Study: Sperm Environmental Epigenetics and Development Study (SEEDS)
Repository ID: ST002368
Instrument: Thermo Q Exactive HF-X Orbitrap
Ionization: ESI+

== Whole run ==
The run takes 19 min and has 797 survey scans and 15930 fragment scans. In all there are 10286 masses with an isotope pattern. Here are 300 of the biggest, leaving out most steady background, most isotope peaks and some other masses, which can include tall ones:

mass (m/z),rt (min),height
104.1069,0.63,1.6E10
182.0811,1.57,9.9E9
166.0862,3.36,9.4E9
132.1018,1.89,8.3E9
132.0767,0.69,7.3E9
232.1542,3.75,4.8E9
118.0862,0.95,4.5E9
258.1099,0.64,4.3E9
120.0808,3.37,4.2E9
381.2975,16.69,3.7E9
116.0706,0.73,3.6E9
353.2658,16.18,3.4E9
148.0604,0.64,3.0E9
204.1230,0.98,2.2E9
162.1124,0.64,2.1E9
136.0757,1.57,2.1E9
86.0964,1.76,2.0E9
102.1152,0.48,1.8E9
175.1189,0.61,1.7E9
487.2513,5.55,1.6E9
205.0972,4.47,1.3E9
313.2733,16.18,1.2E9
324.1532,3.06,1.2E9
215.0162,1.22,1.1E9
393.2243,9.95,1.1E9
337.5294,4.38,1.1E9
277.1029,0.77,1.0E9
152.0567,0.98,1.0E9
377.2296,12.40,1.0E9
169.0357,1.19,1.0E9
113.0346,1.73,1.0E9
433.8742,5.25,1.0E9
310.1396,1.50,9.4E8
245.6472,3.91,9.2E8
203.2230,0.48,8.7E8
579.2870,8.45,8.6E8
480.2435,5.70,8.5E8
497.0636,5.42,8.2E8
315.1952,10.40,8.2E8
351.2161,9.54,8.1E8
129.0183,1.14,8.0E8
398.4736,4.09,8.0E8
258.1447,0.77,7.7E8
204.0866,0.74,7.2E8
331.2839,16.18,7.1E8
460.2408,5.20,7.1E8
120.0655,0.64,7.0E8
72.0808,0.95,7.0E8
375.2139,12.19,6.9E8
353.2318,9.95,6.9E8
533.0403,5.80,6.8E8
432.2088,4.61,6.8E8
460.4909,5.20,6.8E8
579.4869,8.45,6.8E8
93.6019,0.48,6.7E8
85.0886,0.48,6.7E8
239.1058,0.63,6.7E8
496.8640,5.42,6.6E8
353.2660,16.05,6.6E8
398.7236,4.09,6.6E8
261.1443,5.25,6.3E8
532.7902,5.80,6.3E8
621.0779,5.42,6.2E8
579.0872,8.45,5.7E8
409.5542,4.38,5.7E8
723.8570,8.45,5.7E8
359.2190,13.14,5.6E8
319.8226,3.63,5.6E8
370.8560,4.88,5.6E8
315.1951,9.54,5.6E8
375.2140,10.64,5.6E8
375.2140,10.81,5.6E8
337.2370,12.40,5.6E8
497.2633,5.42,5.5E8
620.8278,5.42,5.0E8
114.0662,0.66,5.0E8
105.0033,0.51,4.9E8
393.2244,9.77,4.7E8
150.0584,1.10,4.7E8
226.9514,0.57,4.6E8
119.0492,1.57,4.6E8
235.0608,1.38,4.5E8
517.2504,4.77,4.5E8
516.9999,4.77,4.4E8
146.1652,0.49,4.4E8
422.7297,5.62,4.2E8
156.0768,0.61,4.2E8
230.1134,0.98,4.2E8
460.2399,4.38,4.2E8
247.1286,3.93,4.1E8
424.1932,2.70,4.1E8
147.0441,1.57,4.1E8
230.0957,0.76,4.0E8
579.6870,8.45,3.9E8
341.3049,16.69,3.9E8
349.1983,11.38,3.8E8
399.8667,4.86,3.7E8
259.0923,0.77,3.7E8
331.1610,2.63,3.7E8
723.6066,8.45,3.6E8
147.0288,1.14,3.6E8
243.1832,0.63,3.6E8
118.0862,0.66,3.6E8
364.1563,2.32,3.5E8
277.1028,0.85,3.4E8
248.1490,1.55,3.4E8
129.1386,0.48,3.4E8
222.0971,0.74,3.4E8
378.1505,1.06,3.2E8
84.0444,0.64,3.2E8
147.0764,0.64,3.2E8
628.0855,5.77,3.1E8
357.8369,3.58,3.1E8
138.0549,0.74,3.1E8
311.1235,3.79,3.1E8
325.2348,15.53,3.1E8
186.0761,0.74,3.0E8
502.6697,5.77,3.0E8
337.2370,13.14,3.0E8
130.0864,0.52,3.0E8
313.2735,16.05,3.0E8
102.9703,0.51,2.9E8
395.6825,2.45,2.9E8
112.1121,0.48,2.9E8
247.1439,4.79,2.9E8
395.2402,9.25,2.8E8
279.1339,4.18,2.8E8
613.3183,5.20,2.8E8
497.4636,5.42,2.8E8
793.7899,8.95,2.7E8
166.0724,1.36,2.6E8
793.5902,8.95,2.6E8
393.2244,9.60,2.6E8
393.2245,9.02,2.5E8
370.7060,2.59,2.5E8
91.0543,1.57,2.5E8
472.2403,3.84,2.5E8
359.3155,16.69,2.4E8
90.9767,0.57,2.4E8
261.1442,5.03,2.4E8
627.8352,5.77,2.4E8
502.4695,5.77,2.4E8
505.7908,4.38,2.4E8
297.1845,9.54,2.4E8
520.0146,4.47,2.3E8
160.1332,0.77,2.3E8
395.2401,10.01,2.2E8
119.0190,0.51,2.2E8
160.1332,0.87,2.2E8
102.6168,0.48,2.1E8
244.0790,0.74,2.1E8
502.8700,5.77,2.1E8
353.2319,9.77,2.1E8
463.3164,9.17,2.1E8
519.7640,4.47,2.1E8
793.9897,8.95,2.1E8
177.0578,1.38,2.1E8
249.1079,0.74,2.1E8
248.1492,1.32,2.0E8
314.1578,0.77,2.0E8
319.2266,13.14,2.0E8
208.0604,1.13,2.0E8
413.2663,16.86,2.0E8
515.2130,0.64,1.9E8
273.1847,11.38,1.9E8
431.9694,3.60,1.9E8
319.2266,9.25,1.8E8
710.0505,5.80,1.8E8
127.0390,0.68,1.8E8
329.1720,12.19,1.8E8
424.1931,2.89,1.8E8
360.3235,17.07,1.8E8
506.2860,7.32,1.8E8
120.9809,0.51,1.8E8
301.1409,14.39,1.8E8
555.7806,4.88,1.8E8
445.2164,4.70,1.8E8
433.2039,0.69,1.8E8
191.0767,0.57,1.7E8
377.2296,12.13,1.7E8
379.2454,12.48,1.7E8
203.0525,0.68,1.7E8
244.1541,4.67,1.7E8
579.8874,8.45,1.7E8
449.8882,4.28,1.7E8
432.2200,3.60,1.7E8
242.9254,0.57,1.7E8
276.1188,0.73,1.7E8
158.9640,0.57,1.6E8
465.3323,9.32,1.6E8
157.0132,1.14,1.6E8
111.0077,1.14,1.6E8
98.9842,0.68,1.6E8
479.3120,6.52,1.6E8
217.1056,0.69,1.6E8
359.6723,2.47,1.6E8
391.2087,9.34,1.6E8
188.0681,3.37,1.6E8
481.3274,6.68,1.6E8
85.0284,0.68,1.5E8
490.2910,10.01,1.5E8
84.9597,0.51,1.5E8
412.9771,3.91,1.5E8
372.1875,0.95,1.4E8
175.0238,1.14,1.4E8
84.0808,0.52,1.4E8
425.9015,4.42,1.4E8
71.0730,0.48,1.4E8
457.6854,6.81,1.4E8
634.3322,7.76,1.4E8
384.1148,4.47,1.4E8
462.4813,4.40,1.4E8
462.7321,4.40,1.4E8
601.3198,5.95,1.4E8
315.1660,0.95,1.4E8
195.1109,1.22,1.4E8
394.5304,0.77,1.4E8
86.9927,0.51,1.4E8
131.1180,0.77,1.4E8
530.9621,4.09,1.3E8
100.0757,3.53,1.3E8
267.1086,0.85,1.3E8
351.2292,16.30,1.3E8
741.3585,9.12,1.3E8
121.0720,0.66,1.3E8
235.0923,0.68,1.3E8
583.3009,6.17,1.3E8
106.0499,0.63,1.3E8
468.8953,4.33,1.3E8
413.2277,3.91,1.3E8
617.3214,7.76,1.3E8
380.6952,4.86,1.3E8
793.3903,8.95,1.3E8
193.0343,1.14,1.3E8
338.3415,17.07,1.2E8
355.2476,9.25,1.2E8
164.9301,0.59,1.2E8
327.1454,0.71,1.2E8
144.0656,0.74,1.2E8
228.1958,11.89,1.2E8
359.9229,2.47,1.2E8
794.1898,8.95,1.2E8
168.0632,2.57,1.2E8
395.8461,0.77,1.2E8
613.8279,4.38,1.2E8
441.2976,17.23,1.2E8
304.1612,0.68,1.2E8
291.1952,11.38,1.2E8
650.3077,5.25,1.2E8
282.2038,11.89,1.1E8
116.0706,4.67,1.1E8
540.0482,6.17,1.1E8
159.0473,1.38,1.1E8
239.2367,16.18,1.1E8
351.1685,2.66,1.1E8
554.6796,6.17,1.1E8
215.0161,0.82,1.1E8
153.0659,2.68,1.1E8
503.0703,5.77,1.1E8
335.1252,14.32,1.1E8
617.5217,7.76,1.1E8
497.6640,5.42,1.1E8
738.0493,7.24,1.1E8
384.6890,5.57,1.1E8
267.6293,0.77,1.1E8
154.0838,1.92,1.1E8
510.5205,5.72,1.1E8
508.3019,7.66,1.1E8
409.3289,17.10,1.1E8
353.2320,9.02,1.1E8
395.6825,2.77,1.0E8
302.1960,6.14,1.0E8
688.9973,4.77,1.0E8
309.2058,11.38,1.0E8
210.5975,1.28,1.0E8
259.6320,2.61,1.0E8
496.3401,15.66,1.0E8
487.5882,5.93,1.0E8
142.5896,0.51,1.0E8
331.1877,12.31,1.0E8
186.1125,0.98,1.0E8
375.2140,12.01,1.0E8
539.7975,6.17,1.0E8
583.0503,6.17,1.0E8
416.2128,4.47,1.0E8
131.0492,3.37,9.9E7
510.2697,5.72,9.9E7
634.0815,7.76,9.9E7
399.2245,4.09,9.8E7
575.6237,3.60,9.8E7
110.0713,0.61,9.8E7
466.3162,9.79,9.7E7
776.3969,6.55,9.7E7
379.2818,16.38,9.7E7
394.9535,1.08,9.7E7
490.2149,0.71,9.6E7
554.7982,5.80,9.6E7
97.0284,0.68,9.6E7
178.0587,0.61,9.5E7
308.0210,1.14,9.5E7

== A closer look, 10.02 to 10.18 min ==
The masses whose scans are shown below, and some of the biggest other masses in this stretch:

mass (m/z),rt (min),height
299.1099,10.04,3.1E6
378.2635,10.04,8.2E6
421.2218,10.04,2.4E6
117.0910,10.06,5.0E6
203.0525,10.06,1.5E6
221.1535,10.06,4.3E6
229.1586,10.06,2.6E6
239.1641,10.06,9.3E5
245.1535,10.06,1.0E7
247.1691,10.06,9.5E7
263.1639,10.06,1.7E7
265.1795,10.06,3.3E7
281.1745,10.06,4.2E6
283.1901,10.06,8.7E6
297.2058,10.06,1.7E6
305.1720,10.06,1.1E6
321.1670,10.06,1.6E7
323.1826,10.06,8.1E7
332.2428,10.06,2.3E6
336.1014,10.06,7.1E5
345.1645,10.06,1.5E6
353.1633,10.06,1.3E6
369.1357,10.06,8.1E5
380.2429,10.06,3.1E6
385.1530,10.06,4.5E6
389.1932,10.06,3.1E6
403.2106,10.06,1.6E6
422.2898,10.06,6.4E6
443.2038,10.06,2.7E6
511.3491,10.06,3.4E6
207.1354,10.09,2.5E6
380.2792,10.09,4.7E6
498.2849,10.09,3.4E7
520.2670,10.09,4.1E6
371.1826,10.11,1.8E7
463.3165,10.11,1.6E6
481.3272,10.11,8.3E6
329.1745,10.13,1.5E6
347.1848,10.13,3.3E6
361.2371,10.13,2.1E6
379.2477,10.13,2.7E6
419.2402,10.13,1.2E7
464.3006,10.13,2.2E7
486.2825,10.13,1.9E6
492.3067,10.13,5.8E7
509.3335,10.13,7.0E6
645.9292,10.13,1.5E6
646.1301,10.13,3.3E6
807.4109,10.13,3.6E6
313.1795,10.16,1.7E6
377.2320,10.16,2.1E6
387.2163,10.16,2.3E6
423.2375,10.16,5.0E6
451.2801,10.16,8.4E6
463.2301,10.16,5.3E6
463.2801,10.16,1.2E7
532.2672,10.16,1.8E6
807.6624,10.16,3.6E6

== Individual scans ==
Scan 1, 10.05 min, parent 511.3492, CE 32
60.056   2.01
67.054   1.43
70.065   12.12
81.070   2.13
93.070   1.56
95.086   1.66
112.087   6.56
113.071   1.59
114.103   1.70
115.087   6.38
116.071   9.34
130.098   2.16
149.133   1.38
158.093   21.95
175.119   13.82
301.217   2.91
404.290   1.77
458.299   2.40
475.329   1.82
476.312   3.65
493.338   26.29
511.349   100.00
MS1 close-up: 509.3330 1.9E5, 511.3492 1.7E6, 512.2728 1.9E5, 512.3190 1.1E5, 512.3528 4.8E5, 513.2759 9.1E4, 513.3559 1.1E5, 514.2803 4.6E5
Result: Ion C26H47N4O6+, likely [M+H]+ of C26H46N4O6; structure open.
Chance of each structure for C26H46N4O6 [M+H]+: CCCCCC(O)C=CC1C(O)CC(=O)C1CCCCCCC(=O)NC(CCCNC(=N)N)C(=O)O (in silico), p=0.09 | CCCCCC(O)C=CC1C2CC(OO2)C1CCCCCCC(=O)NC(CCCNC(=N)N)C(=O)O (in silico), p=0.03 | other, p=0.88
Assigned peaks: 67.054: C5H7+ | 70.065: C4H8N+ | 81.070: C6H9+ | 93.070: C7H9+ | 95.086: C7H11+ | 112.087: C5H10N3+ | 113.071: C5H9N2O+ | 114.103: C5H12N3+ | 115.087: C5H11N2O+ | 116.071: C5H10NO2+ | 130.098: C5H12N3O+ | 149.133: C11H17+ | 158.093: C6H12N3O2+ | 175.119: C6H15N4O2+ | 301.217: C20H29O2+ | 404.290: C23H38N3O3+ | 475.329: C26H43N4O4+ (2 H2O lost) | 476.312: C26H42N3O5+ (H2O + NH3 lost) | 493.338: C26H45N4O5+ (H2O lost) | 511.349: C26H47N4O6+ precursor

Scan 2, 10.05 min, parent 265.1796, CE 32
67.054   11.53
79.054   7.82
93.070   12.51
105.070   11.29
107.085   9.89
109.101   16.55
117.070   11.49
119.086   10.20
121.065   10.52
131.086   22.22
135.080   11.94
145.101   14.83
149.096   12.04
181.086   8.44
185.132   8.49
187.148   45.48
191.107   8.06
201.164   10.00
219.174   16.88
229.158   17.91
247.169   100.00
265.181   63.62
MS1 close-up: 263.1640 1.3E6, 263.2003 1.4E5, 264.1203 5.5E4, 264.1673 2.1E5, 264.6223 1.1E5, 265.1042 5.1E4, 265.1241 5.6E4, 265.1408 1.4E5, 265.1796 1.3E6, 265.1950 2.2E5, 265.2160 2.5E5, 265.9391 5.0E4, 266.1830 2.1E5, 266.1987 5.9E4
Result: The ion is C16H25O3+.
Assigned peaks: 67.054: C5H7+ | 79.054: C6H7+ | 93.070: C7H9+ | 105.070: C8H9+ | 107.085: C8H11+ | 109.101: C8H13+ | 117.070: C9H9+ | 119.086: C9H11+ | 121.065: C8H9O+ | 131.086: C10H11+ | 135.080: C9H11O+ | 145.101: C11H13+ | 149.096: C10H13O+ | 181.086: C10H13O3+ (C6H12 lost) | 185.132: C14H17+ | 187.148: C14H19+ (C2H6O3 lost) | 191.107: C12H15O2+ (C4H10O lost) | 201.164: C15H21+ (CH2O2 + H2O lost) | 219.174: C15H23O+ (CH2O2 lost) | 229.158: C16H21O+ (2 H2O lost) | 247.169: C16H23O2+ (H2O lost) | 265.181: C16H25O3+ precursor

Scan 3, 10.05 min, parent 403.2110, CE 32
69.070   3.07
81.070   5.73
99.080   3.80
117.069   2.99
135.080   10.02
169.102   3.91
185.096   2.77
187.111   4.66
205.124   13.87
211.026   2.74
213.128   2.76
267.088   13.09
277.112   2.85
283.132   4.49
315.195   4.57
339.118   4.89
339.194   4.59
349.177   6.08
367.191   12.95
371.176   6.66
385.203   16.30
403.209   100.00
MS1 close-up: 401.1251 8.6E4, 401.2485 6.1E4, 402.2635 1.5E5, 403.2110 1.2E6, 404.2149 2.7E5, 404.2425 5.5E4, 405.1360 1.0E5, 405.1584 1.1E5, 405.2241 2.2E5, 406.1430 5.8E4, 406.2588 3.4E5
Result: Precursor loses 2 H2O to 367.191. Fragments with one fitting formula: 169.102 C13H13+, 135.080 C9H11O+, 117.069 C9H9+, 99.080 C6H11O+, 81.070 C6H9+, 69.070 C5H9+.

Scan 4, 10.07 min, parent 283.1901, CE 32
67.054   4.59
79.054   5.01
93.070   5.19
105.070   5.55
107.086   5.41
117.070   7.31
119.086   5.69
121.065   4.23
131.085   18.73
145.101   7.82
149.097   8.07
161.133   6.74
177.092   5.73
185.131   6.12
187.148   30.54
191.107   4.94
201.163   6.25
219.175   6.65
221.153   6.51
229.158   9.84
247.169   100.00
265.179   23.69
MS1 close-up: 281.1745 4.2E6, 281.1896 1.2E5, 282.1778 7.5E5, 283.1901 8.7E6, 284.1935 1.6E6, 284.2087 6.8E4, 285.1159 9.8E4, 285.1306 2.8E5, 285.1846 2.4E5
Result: The ion is C16H27O4+.
Assigned peaks: 67.054: C5H7+ | 79.054: C6H7+ | 93.070: C7H9+ | 105.070: C8H9+ | 107.086: C8H11+ | 117.070: C9H9+ | 119.086: C9H11+ | 121.065: C8H9O+ | 131.085: C10H11+ | 145.101: C11H13+ | 149.097: C10H13O+ | 161.133: C12H17+ | 187.148: C14H19+ | 201.163: C15H21+ | 219.175: C15H23O+ (CH2O2 + H2O lost) | 221.153: C14H21O2+ (C2H6O2 lost) | 229.158: C16H21O+ (3 H2O lost) | 247.169: C16H23O2+ (2 H2O lost) | 265.179: C16H25O3+ (H2O lost)

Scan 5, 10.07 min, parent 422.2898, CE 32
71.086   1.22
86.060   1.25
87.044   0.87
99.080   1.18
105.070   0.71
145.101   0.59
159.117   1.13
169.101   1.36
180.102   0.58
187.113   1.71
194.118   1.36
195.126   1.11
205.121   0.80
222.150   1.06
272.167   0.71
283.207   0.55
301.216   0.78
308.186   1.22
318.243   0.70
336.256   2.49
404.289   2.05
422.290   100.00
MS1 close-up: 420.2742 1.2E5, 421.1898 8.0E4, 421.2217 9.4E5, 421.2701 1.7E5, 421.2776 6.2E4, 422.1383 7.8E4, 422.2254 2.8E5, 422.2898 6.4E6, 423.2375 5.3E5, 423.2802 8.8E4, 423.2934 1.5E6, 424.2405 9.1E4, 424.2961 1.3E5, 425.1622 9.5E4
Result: Tentative composition C24H40NO5+. A better scan would help confirm this.
Assigned peaks: 71.086: C5H11+ | 86.060: C4H8NO+ | 87.044: C4H7O2+ | 99.080: C6H11O+ | 105.070: C8H9+ | 145.101: C11H13+ | 159.117: C12H15+ | 169.101: C13H13+ | 180.102: C10H14NO2+ | 194.118: C11H16NO2+ | 195.126: C11H17NO2+• | 222.150: C13H20NO2+ | 301.216: C20H29O2+ | 308.186: C17H26NO4+ | 318.243: C20H32NO2+ | 422.290: C24H40NO5+ precursor

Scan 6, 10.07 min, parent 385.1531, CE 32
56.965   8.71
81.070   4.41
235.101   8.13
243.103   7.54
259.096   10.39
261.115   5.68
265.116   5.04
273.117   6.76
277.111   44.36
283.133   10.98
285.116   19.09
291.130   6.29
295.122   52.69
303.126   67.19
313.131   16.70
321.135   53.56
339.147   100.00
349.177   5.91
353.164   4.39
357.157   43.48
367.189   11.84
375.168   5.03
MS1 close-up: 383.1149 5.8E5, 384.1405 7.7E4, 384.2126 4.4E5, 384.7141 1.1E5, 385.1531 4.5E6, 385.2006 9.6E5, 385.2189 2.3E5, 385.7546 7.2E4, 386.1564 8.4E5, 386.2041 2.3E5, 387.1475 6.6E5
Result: Ranked ion formulas (unconfirmed): C17H26N2O6P+, score 0.10. Precursor loses CO to 357.157.

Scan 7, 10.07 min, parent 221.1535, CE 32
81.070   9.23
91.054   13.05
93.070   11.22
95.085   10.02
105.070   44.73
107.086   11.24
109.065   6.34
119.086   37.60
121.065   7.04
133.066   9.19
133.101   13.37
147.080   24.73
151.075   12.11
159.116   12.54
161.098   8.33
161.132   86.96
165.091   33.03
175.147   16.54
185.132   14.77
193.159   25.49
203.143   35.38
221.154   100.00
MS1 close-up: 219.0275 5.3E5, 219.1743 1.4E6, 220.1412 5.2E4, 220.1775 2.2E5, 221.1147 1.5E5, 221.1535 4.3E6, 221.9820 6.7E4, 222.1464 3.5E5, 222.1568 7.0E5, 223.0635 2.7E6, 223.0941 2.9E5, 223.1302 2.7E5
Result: The ion is C14H21O2+.
Assigned peaks: 81.070: C6H9+ | 91.054: C7H7+ | 93.070: C7H9+ | 95.085: C7H11+ | 105.070: C8H9+ | 107.086: C8H11+ | 109.065: C7H9O+ | 119.086: C9H11+ | 121.065: C8H9O+ | 133.066: C9H9O+ (C5H12O lost) | 133.101: C10H13+ (C4H8O2 lost) | 147.080: C10H11O+ (C4H10O lost) | 151.075: C9H11O2+ (C5H10 lost) | 159.116: C12H15+ (C2H6O2 lost) | 161.132: C12H17+ (C2H4O2 lost) | 165.091: C10H13O2+ (C4H8 lost) | 175.147: C13H19+ (CH2O2 lost) | 185.132: C14H17+ (2 H2O lost) | 193.159: C13H21O+ (CO lost) | 203.143: C14H19O+ (H2O lost) | 221.154: C14H21O2+ precursor

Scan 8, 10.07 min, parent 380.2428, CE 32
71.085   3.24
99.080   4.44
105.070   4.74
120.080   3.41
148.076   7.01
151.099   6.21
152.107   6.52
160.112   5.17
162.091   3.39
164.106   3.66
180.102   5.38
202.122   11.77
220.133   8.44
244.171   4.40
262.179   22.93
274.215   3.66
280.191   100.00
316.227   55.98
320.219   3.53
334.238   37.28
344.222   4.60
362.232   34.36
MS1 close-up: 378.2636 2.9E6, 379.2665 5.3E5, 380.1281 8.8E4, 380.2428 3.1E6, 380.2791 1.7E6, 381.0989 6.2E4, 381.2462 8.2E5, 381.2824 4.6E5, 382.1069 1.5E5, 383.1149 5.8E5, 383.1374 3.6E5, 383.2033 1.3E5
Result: Ion C21H34NO5+, likely [M+H]+ of C21H33NO5; structure open.
Assigned peaks: 99.080: C6H11O+ | 105.070: C8H9+ | 148.076: C9H10NO+ | 152.107: C9H14NO+ | 160.112: C11H14N+ | 180.102: C10H14NO2+ | 202.122: C13H16NO+ | 220.133: C13H18NO2+ | 280.191: C16H26NO3+ | 316.227: C20H30NO2+ (CH2O2 + H2O lost) | 334.238: C20H32NO3+ (CH2O2 lost) | 344.222: C21H30NO3+ (2 H2O lost) | 362.232: C21H32NO4+ (H2O lost)

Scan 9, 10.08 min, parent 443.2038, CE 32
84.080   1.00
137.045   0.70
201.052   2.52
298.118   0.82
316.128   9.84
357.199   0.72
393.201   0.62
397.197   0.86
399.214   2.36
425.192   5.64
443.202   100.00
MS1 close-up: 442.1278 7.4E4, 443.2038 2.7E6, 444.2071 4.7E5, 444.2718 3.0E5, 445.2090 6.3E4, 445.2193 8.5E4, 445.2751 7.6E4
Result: Precursor loses CO2 to 399.214. Fragments with one fitting formula: 84.080 C5H10N+.

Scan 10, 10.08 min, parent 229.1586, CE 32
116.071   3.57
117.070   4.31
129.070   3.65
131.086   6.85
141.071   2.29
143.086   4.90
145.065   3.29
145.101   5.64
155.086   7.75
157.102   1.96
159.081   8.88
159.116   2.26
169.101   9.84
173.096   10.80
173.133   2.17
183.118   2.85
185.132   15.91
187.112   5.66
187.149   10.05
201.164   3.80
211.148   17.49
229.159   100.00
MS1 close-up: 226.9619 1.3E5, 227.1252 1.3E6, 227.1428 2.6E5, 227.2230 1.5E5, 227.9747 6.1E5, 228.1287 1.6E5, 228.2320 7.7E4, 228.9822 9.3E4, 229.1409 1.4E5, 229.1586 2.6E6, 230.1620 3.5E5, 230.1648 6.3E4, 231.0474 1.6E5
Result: Comes out with scan 2, and the two masses fit one molecule, C16H24O3, as [M+H]+ there and [M+H-2H2O]+ here. Without that clue: Precursor loses H2O to 211.148, C2H2O to 187.149, C3H6 to 187.112, C4H8 to 173.096. Fragments with one fitting formula: 173.133 C13H17+, 169.101 C13H13+, 157.102 C12H13+, 155.086 C12H11+, 145.101 C11H13+, 143.086 C11H11+, 141.071 C11H9+, 131.086 C10H11+, 129.070 C10H9+, 117.070 C9H9+.

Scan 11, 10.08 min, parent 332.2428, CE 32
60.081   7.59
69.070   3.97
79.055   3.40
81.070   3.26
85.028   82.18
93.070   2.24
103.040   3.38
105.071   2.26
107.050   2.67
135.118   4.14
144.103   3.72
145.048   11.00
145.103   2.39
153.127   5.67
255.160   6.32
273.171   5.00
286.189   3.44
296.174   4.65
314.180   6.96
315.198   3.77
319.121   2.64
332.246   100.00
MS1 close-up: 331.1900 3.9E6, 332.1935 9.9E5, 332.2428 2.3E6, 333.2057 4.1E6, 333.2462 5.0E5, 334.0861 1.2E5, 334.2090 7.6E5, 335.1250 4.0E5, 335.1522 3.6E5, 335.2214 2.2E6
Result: [M+H]+ of CAR 10:0;O, C17H33NO5 (rule-based lipid annotation).
Assigned peaks: 60.081: C3H10N+ | 69.070: C5H9+ | 79.055: C6H7+ | 85.028: C4H5O2+ | 103.040: C4H7O3+ | 135.118: C10H15+ | 144.103: C7H14NO2+ | 153.127: C10H17O+ | 255.160: C14H23O4+ | 332.246: C17H34NO5+ precursor

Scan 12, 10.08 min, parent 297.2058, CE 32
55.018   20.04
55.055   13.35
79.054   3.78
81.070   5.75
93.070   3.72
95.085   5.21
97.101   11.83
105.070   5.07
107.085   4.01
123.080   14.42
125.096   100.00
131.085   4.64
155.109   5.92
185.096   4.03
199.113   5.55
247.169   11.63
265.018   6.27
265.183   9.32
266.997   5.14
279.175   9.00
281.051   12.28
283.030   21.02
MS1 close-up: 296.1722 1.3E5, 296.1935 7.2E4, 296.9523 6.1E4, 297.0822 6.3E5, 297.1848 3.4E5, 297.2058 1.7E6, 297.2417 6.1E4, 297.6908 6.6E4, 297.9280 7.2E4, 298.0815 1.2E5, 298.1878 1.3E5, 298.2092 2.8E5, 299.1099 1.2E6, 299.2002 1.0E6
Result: Ion C17H29O4+, likely [M+H]+ of C17H28O4; structure open.
Assigned peaks: 55.018: C3H3O+ | 55.055: C4H7+ | 81.070: C6H9+ | 95.085: C7H11+ | 97.101: C7H13+ | 105.070: C8H9+ | 107.085: C8H11+ | 123.080: C8H11O+ | 125.096: C8H13O+ | 131.085: C10H11+ | 247.169: C16H23O2+

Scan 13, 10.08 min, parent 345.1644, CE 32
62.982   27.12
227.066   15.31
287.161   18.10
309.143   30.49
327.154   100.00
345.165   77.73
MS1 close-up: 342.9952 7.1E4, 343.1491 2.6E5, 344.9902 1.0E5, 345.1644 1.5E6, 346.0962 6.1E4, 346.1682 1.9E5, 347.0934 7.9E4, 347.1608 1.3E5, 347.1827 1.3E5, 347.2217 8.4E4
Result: Precursor loses H2O to 327.154, 2 H2O to 309.143.

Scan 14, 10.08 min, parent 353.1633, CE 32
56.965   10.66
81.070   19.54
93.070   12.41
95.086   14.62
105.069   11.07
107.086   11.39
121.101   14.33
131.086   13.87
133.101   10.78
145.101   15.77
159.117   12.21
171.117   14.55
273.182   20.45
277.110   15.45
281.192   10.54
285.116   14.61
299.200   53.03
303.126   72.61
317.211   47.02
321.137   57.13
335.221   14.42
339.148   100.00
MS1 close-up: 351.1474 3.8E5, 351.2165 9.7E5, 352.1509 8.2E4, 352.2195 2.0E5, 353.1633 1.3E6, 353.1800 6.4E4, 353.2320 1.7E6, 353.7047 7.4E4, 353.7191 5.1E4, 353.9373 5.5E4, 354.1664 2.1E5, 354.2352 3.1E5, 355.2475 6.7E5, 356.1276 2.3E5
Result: Ranked ion formulas (unconfirmed): C15H29O7S+, score 0.37. Precursor loses CH4O to 321.137. Fragments with one fitting formula: 171.117 C13H15+, 159.117 C12H15+, 145.101 C11H13+, 133.101 C10H13+, 131.086 C10H11+, 121.101 C9H13+, 107.086 C8H11+, 105.069 C8H9+, 95.086 C7H11+, 93.070 C7H9+, 81.070 C6H9+. The spectrum may be mixed.

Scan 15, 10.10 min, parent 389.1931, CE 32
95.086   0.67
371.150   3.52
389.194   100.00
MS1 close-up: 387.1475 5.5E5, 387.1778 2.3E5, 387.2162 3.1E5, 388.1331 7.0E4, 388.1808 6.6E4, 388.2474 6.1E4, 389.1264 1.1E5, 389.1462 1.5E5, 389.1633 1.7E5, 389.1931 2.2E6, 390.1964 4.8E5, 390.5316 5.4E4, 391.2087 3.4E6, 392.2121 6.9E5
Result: Tentative composition C20H30NaO6+. A better scan would help confirm this.

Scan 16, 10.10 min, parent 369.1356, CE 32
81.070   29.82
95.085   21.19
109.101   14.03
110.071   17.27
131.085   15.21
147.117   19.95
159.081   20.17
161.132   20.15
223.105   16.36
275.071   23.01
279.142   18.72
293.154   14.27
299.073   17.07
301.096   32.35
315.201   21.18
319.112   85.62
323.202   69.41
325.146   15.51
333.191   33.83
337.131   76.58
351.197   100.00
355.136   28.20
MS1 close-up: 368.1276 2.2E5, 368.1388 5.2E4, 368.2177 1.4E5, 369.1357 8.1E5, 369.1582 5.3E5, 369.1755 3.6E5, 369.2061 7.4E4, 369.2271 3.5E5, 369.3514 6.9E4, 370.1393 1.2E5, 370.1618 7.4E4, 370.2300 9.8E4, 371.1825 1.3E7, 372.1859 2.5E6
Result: Fragments with one fitting formula: 161.132 C12H17+, 147.117 C11H15+, 131.085 C10H11+, 110.071 C5H8N3+, 109.101 C8H13+, 95.085 C7H11+, 81.070 C6H9+. Possible markers: 110.071 (histidine immonium). The spectrum may be mixed.

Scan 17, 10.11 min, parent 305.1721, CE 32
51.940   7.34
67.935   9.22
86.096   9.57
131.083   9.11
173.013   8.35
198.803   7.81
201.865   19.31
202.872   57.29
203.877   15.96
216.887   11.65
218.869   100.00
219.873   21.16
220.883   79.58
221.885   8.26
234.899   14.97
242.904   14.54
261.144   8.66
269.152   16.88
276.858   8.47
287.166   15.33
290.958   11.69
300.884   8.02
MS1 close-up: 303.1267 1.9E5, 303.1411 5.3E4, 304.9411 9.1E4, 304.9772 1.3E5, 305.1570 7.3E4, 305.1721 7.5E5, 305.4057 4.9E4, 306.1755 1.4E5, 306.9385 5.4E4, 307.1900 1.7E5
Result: Elutes with scan 4, and the two masses fit one molecule, C16H26O4, as [M+H]+ there and [M+Na]+ here. Without that clue: Precursor loses 2 H2O to 269.152. Fragments with one fitting formula: 86.096 C5H12N+.

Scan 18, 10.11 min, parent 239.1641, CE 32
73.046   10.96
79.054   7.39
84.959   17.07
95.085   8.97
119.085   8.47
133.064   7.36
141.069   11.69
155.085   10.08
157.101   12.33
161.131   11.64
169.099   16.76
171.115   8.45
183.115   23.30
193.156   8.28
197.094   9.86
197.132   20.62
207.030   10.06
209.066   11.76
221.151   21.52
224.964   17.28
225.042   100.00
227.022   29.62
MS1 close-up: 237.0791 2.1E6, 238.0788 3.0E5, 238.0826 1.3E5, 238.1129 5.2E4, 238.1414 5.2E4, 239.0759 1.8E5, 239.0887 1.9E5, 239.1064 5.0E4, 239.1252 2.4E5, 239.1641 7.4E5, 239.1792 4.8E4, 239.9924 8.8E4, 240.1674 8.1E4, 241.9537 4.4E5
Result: Tentative composition C14H23O3+.

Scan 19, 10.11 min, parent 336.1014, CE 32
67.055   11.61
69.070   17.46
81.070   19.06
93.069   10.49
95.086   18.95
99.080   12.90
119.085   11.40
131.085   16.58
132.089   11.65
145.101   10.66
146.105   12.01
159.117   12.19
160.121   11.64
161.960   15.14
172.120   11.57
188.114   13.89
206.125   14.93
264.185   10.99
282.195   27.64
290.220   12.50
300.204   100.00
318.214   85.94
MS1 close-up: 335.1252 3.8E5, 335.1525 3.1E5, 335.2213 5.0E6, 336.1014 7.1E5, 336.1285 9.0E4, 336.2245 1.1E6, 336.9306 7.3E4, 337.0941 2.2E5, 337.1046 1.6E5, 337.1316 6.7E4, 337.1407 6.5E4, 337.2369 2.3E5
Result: Fragments with one fitting formula: 159.117 C12H15+, 145.101 C11H13+, 131.085 C10H11+, 119.085 C9H11+, 99.080 C6H11O+, 95.086 C7H11+, 93.069 C7H9+, 81.070 C6H9+, 69.070 C5H9+, 67.055 C5H7+. The spectrum may be mixed.

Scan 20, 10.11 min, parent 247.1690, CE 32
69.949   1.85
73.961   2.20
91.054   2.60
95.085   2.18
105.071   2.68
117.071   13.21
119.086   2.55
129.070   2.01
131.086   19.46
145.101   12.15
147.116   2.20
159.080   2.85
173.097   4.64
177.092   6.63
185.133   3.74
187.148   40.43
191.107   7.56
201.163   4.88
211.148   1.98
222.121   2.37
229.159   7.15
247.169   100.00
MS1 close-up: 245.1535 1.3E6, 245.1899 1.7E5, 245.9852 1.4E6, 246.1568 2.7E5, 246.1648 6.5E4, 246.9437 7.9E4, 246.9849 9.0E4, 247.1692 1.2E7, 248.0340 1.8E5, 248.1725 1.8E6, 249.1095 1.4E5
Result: Appears at about the same time as scan 2, and together they fit one molecule, C16H24O3, as [M+H]+ there and [M+H-H2O]+ here. That would make the ion C16H23O2+.
Assigned peaks: 91.054: C7H7+ | 95.085: C7H11+ | 105.071: C8H9+ | 117.071: C9H9+ | 119.086: C9H11+ | 129.070: C10H9+ | 131.086: C10H11+ | 145.101: C11H13+ | 147.116: C11H15+ | 159.080: C11H11O+ (C5H12O lost) | 173.097: C12H13O+ (C4H10O lost) | 177.092: C11H13O2+ (C5H10 lost) | 185.133: C14H17+ (C2H6O2 lost) | 187.148: C14H19+ (C2H4O2 lost) | 191.107: C12H15O2+ (C4H8 lost) | 201.163: C15H21+ (CH2O2 lost) | 211.148: C16H19+ (2 H2O lost) | 229.159: C16H21O+ (H2O lost) | 247.169: C16H23O2+ precursor

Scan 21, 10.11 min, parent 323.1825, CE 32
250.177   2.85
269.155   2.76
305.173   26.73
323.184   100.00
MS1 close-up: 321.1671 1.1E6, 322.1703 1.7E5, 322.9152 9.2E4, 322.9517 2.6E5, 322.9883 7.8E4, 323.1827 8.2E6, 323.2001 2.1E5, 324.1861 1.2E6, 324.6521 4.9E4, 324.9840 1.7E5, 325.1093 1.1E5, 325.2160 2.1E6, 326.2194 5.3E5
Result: Tentative composition C16H28NaO5+.
Assigned peaks: 305.173: C16H26NaO4+ (H2O lost) | 323.184: C16H28NaO5+ precursor

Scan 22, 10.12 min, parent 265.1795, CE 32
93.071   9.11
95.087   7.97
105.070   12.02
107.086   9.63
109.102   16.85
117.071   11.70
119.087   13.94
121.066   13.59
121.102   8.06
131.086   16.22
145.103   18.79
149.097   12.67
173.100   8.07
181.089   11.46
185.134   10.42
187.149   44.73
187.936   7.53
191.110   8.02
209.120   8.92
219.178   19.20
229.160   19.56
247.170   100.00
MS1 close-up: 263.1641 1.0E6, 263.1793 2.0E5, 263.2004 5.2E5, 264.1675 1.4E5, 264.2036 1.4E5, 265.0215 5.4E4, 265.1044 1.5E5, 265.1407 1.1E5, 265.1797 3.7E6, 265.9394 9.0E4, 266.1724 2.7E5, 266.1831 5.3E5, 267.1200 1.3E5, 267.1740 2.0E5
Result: Comes out with scan 4, and together they fit one molecule, C16H26O4, as [M+H]+ there and [M+H-H2O]+ here. Going by this scan only: Precursor loses H2O to 247.170. Fragments with one fitting formula: 105.070 C8H9+.

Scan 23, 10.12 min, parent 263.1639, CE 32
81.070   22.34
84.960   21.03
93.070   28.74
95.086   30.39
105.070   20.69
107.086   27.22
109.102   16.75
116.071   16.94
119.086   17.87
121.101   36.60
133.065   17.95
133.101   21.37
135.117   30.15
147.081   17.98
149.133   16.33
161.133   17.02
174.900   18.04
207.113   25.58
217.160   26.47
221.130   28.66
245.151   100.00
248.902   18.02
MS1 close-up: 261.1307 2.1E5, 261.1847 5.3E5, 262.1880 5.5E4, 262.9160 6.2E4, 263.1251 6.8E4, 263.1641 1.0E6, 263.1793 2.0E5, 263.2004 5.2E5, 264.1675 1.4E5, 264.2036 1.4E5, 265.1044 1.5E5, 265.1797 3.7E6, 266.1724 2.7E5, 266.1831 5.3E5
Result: The ion is C16H23O3+.
Chance of each structure: CC1CCCC=CC2CC(O)CC2C(O)C=CC(=O)O1 as [M+H-H2O]+, p=0.06 | C=C1CCCC2(C)CC3(OC)OC(=O)C(C)=C3CC12 as [M+H]+, p=0.04 | other, p=0.90
Assigned peaks: 81.070: C6H9+ | 93.070: C7H9+ | 95.086: C7H11+ | 105.070: C8H9+ | 107.086: C8H11+ | 109.102: C8H13+ | 119.086: C9H11+ | 121.101: C9H13+ | 133.065: C9H9O+ | 133.101: C10H13+ | 135.117: C10H15+ | 147.081: C10H11O+ | 149.133: C11H17+ | 161.133: C12H17+

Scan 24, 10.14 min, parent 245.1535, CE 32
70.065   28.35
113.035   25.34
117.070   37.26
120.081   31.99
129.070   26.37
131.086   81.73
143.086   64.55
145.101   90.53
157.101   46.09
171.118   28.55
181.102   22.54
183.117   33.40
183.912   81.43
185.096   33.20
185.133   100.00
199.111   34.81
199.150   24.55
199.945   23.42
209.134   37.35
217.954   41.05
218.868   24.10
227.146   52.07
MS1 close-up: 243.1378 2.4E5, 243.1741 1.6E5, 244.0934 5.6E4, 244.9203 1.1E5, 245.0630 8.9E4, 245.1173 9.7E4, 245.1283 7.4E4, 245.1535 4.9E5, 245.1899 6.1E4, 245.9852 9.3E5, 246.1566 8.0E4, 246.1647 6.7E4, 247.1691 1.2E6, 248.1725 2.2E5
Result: Precursor loses C2H6O to 199.111, C2H4O2 to 185.133. Fragments with one fitting formula: 171.118 C13H15+, 157.101 C12H13+, 145.101 C11H13+, 131.086 C10H11+, 129.070 C10H9+, 117.070 C9H9+, 70.065 C4H8N+. Possible markers: 70.065 (proline immonium).

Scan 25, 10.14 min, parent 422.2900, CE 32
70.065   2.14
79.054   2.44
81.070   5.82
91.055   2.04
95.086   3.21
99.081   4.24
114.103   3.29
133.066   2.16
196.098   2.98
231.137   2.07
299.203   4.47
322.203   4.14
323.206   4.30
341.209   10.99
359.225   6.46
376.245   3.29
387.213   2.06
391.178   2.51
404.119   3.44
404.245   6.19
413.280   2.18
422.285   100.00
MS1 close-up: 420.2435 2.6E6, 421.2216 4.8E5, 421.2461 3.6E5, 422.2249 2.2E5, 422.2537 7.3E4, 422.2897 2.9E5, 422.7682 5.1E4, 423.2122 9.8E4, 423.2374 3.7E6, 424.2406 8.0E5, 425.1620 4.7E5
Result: Fragments with one fitting formula: 99.081 C6H11O+, 95.086 C7H11+, 91.055 C7H7+, 81.070 C6H9+, 79.054 C6H7+, 70.065 C4H8N+. Possible markers: 91.055 (benzyl or tropylium), 70.065 (proline immonium). The spectrum may be mixed.

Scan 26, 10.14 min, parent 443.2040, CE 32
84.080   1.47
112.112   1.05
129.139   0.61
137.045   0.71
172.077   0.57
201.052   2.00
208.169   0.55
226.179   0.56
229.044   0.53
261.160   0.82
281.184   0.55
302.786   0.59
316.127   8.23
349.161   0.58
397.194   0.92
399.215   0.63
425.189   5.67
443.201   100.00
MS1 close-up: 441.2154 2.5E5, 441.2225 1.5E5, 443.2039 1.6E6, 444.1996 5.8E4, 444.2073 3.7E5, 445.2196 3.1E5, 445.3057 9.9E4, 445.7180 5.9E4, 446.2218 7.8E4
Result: Fragments with one fitting formula: 129.139 C7H17N2+, 112.112 C7H14N+, 84.080 C5H10N+. Possible markers: 84.080 (lysine or pipecolate immonium).

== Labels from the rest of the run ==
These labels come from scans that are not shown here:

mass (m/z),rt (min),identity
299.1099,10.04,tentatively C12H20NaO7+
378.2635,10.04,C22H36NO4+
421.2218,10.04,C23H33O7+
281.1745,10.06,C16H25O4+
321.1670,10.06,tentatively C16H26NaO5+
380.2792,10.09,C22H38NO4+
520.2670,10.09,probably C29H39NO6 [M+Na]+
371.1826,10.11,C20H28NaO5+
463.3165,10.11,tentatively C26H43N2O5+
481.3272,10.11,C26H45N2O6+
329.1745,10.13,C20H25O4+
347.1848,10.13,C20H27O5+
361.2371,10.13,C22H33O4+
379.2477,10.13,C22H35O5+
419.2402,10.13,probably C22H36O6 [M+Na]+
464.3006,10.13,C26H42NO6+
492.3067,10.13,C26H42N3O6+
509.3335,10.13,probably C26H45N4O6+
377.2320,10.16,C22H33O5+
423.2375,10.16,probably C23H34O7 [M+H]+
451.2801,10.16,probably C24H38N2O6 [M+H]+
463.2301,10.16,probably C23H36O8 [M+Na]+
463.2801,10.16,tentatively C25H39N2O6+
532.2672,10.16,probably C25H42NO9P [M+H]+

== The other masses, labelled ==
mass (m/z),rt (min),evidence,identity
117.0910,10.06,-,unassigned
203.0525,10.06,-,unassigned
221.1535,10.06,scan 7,C14H21O2+
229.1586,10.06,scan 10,unassigned
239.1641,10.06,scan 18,tentatively C14H23O3+
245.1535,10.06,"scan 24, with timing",probably [M+H-2H2O]+ of the molecule that gives 281.1745 (C16H24O4)
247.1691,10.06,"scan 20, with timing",probably [M+H-2H2O]+ of the molecule that gives 283.1901 (C16H26O4)
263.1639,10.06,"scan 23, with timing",probably [M+H-H2O]+ of the molecule that gives 281.1745 (C16H24O4)
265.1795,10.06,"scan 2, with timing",probably [M+H-H2O]+ of the molecule that gives 283.1901 (C16H26O4)
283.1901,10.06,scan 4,"C16H27O4+, which with 265.1795 and 247.1691 fits [M+H]+ of C16H26O4"
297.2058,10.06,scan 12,probably C17H28O4 [M+H]+
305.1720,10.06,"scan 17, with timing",probably an in-source fragment of the molecule that gives 323.1826 (tentatively C16H28NaO5+)
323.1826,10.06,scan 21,tentatively C16H28NaO5+
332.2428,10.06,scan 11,"CAR 10:0;O, C17H33NO5 [M+H]+"
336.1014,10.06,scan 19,unassigned
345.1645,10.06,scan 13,unassigned
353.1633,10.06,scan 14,unassigned
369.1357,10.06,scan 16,unassigned
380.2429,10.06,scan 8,probably C21H33NO5 [M+H]+
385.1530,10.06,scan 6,unassigned
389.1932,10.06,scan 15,tentatively C20H30NaO6+
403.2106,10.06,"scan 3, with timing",probably [M+H-H2O]+ of the molecule that gives 421.2218 (C23H32O7)
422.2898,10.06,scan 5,tentatively C24H40NO5+
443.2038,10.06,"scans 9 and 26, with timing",probably [M+Na]+ of the molecule that gives 421.2218 (C23H32O7)
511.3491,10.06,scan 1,probably C26H46N4O6 [M+H]+
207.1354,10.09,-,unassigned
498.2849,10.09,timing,probably [M+H]+ of the molecule that gives 520.2670 (C29H39NO6)
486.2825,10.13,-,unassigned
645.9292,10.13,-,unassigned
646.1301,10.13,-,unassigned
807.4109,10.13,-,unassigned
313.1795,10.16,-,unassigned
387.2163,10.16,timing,probably [M+H-2H2O]+ of the molecule that gives 423.2375 (C23H34O7)
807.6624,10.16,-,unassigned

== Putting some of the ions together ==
- At 10.04 min, 3 masses probably come from one molecule, C23H32O7: 421.2218 [M+H]+, 443.2038 [M+Na]+ and 403.2106 [M+H-H2O]+.
- At 10.06 min, 3 masses probably come from one molecule, C16H26O4: 283.1901 [M+H]+, 265.1795 [M+H-H2O]+ and 247.1691 [M+H-2H2O]+.
- At 10.06 min, 3 masses probably come from one molecule, C16H24O4: 281.1745 [M+H]+, 263.1639 [M+H-H2O]+ and 245.1535 [M+H-2H2O]+.
- At 10.09 min, 2 masses probably come from one molecule, C29H39NO6: 520.2670 [M+Na]+ and 498.2849 [M+H]+.
- At 10.16 min, 2 masses probably come from one molecule, C23H34O7: 423.2375 [M+H]+ and 387.2163 [M+H-2H2O]+.